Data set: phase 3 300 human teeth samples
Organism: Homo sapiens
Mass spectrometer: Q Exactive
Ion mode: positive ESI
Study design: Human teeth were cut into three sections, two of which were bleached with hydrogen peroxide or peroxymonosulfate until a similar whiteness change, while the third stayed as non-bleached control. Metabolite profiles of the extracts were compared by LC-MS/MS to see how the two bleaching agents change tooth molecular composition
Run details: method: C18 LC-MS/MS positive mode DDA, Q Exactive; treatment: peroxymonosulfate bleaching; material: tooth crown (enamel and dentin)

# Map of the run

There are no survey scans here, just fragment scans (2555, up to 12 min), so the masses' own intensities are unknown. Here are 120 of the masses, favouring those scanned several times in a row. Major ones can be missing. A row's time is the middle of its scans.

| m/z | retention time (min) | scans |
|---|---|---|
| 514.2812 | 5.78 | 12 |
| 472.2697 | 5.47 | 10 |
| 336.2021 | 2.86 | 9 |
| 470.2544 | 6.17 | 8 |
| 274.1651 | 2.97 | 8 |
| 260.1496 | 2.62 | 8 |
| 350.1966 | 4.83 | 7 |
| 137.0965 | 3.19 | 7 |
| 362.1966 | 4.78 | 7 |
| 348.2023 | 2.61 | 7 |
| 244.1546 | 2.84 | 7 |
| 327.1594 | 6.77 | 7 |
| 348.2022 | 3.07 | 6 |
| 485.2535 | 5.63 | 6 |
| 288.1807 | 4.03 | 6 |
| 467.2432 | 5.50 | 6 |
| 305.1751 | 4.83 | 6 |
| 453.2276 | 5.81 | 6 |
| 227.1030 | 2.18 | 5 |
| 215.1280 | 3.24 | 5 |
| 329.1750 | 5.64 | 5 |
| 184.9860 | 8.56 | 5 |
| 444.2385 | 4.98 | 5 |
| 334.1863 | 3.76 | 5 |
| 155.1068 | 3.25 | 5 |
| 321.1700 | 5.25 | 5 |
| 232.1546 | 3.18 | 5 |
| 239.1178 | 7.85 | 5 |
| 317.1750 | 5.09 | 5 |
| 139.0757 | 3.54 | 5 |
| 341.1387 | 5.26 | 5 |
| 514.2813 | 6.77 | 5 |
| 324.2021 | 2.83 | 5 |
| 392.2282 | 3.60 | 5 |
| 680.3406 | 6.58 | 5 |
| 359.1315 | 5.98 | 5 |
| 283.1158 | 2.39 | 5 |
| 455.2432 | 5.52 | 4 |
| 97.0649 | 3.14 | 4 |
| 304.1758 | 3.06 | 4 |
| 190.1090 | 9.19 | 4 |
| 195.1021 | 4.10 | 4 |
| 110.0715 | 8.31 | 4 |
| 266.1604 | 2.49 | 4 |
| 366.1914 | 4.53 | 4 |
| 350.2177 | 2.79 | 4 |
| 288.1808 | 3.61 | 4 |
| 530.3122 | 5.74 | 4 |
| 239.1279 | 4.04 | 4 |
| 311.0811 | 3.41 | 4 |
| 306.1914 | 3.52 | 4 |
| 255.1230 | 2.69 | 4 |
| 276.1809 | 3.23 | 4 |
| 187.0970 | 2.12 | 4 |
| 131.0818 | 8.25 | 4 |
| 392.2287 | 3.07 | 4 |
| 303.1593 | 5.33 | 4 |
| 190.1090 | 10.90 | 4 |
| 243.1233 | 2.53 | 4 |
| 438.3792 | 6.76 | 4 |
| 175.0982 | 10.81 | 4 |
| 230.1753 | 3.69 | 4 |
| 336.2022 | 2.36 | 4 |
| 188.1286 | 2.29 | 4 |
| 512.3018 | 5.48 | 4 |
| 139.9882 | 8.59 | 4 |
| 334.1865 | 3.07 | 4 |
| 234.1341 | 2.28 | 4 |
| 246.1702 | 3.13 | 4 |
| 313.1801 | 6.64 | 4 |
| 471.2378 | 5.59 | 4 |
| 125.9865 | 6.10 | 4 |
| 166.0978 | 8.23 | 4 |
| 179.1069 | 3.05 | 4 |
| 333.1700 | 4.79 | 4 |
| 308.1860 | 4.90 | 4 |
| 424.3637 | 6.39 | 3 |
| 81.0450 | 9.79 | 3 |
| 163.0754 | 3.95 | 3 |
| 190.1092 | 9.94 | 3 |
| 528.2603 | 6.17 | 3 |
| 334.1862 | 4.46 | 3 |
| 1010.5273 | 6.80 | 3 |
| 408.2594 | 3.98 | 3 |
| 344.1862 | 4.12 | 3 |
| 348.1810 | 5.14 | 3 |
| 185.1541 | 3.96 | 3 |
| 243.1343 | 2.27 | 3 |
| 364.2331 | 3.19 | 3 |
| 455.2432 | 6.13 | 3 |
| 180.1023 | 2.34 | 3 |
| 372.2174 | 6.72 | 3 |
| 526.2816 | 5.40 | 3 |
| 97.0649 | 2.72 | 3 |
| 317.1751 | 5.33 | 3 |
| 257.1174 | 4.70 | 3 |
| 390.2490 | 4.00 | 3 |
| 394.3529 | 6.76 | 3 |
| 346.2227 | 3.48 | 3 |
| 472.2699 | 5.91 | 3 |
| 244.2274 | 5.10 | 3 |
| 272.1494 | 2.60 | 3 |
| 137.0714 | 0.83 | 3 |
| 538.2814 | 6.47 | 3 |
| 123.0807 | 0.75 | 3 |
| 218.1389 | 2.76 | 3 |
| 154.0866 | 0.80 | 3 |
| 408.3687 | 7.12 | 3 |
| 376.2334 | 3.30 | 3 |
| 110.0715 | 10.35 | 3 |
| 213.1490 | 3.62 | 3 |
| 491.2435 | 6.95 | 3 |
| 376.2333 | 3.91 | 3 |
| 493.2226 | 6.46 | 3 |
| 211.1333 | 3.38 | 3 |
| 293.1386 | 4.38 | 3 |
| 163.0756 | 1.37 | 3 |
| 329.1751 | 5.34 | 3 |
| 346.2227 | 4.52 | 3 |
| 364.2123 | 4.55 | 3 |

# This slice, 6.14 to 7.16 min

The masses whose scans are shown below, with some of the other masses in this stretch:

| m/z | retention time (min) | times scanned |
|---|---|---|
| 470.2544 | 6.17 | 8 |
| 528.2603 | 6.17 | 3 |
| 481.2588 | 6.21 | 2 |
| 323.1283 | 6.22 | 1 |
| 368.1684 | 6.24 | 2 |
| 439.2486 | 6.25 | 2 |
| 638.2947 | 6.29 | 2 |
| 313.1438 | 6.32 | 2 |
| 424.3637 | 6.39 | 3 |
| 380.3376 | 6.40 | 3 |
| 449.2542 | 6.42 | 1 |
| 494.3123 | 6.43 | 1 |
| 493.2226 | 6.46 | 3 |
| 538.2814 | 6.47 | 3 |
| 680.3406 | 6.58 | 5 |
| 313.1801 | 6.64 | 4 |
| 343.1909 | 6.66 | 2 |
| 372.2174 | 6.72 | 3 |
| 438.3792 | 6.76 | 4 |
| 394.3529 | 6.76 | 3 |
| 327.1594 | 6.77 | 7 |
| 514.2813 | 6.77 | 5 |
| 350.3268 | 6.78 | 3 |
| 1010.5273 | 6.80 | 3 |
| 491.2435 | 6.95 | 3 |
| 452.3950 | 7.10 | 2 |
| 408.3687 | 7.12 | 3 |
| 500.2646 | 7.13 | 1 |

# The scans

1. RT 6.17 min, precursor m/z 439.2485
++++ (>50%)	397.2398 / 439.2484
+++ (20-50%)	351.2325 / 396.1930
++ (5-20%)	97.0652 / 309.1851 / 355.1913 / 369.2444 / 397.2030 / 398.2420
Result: Likely formula C27H34O5 ([M+H]+, ion C27H35O5+). Estimated probability 0.71.
Annotated peaks:
97.0652 C6H9O+
309.1851 C21H25O2+
351.2325 C24H31O2+ (C3H4O3 lost)
355.1913 C22H27O4+ (C5H8O lost)
369.2444 C24H33O3+ (C3H2O2 lost)
396.1930 C24H28O5+•
397.2030 C24H29O5+ (C3H6 lost)
397.2398 C25H33O4+ (C2H2O lost)
439.2484 C27H35O5+ (precursor)

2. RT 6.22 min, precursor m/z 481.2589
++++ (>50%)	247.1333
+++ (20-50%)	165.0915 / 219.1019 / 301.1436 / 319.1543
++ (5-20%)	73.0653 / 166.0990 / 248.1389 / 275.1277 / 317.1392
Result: Best ion formula, uncertain: C29H37O6+. Estimated probability 0.82.
Annotated peaks:
73.0653 C4H9O+
165.0915 C10H13O2+
166.0990 C10H14O2+•
219.1019 C13H15O3+
247.1333 C15H19O3+
275.1277 C16H19O4+
301.1436 C18H21O4+
317.1392 C18H21O5+
319.1543 C18H23O5+

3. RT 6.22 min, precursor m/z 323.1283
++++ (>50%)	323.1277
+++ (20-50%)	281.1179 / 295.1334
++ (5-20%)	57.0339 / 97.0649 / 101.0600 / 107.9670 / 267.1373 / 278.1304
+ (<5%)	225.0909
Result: Composition C20H19O4+; not identified further. Estimated probability 1.00.
Annotated peaks:
57.0339 C3H5O+
97.0649 C6H9O+
101.0600 C5H9O2+
225.0909 C15H13O2+ (C5H6O2 lost)
267.1373 C18H19O2+ (C2O2 lost)
278.1304 C19H18O2+•
281.1179 C18H17O3+ (C2H2O lost)
295.1334 C19H19O3+ (CO lost)
323.1277 C20H19O4+ (precursor)

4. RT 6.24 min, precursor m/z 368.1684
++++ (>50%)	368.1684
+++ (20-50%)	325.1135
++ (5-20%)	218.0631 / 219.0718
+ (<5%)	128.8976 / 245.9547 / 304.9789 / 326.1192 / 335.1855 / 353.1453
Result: Likely formula C22H25NO2S ([M+H]+, ion C22H26NO2S+). Estimated probability 0.78.
Annotated peaks:
218.0631 C12H12NOS+
219.0718 C12H13NOS+•
325.1135 C19H19NO2S+•
353.1453 C21H23NO2S+•
368.1684 C22H26NO2S+ (precursor)

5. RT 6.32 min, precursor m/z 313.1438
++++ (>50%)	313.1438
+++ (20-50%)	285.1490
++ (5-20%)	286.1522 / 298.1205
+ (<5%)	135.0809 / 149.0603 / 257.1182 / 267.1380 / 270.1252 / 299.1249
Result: Composition C19H21O4+; not identified further. Estimated probability 0.97.
Annotated peaks:
135.0809 C9H11O+
149.0603 C9H9O2+
257.1182 C16H17O3+ (C3H4O lost)
267.1380 C18H19O2+ (CH2O2 lost)
270.1252 C17H18O3+•
285.1490 C18H21O3+ (CO lost)
298.1205 C18H18O4+•
313.1438 C19H21O4+ (precursor)

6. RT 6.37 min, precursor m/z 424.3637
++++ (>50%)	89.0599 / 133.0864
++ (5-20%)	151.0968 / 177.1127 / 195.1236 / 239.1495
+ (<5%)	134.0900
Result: [M+NH4]+ of C22H46O6; probably Laureth-5, CCCCCCCCCCCCOCCOCCOCCOCCOCCO or a near isomer. Estimated probability 0.78. Likely class: Organooxygen compounds.
Annotated peaks:
151.0968 C6H15O4+
195.1236 C8H19O5+
239.1495 C10H23O6+
Ranked candidates for C22H46O6 [M+NH4]+:
Laureth-5, CCCCCCCCCCCCOCCOCCOCCOCCOCCO, p=0.49
CCCCCCCCCCC(C)OCCOCCOCCOCCOCCO, p=0.17
CCCCCCCCCC(CC)OCCOCCOCCOCCOCCO, p=0.09
CCCCCCCC(CCCC)OCCOCCOCCOCCOCCO, p=0.04
other, p=0.21

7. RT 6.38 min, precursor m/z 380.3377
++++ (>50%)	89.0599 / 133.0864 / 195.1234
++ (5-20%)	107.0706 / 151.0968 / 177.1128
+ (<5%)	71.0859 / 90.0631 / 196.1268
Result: Tentatively 3,6,9,12-Tetraoxatetracosan-1-ol, CCCCCCCCCCCCOCCOCCOCCOCCO or a related isomer (C20H42O5, [M+NH4]+). Estimated probability 0.69. Likely class: Organooxygen compounds.
Annotated peaks:
107.0706 C4H11O3+
151.0968 C6H15O4+
195.1234 C8H19O5+

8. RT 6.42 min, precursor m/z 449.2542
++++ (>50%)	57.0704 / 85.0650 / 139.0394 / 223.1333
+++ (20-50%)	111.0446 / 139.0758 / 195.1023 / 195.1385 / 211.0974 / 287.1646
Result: Best ion formula, uncertain: C25H37O7+. Estimated probability 0.63.
Annotated peaks:
57.0704 C4H9+
85.0650 C5H9O+
111.0446 C6H7O2+
139.0394 C7H7O3+
139.0758 C8H11O2+
195.1023 C11H15O3+
195.1385 C12H19O2+
211.0974 C11H15O4+
223.1333 C13H19O3+
287.1646 C18H23O3+

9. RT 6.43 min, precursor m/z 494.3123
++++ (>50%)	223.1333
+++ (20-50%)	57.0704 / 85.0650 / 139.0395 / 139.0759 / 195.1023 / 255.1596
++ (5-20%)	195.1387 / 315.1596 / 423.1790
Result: Fragments with one fitting formula: 139.0395 C7H7O3+, 85.0650 C5H9O+, 57.0704 C4H9+. No formula scored well. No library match.

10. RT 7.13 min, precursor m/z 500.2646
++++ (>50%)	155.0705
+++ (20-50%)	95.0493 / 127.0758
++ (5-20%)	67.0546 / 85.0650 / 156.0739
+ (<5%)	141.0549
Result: Fragments with one fitting formula: 127.0758 C7H11O2+, 95.0493 C6H7O+, 85.0650 C5H9O+, 67.0546 C5H7+. No formula scored well. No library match.

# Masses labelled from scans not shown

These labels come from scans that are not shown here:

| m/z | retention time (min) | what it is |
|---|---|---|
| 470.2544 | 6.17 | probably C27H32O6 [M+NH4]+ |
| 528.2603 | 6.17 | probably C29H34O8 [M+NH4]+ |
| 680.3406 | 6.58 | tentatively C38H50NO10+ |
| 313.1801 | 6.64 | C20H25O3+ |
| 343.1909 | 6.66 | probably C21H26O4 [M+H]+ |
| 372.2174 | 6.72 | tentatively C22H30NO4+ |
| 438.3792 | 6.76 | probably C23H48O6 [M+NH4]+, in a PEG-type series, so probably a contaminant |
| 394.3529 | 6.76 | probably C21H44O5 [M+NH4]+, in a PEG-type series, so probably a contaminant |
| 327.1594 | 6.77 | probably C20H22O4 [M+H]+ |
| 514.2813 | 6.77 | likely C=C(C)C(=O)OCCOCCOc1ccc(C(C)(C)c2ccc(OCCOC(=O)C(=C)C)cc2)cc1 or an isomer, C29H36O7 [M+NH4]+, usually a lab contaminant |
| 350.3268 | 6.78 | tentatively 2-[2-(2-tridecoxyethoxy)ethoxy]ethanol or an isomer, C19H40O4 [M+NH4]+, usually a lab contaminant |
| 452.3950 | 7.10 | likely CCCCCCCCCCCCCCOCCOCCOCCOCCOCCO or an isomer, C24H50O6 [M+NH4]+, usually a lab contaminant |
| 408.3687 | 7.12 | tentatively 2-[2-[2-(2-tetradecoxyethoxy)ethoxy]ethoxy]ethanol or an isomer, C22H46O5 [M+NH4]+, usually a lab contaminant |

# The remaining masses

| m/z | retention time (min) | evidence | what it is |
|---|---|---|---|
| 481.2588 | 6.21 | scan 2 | tentatively C29H37O6+ |
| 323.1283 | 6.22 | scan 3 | C20H19O4+ |
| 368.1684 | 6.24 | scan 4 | probably C22H25NO2S [M+H]+ |
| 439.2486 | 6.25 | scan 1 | probably C27H34O5 [M+H]+ |
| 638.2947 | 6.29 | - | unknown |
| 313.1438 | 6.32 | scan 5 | C19H21O4+ |
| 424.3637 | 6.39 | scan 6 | likely Laureth-5 or an isomer, C22H46O6 [M+NH4]+, usually a lab contaminant |
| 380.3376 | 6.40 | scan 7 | tentatively 3,6,9,12-Tetraoxatetracosan-1-ol or an isomer, C20H42O5 [M+NH4]+, usually a lab contaminant |
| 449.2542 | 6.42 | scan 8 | tentatively C25H37O7+ |
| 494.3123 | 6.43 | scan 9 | unknown |
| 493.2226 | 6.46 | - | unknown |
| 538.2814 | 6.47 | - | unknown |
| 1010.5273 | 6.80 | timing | probably [2M+NH4]+ of the molecule that gives 514.2813 (C29H36O7), usually a lab contaminant |
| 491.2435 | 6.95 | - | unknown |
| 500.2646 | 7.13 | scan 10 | unknown |

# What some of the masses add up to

- At 6.77 min, 2 masses probably come from one molecule, likely C=C(C)C(=O)OCCOCCOc1ccc(C(C)(C)c2ccc(OCCOC(=O)C(=C)C)cc2)cc1 or an isomer (C29H36O7), usually a lab contaminant: 514.2813 [M+NH4]+ and 1010.5273 [2M+NH4]+.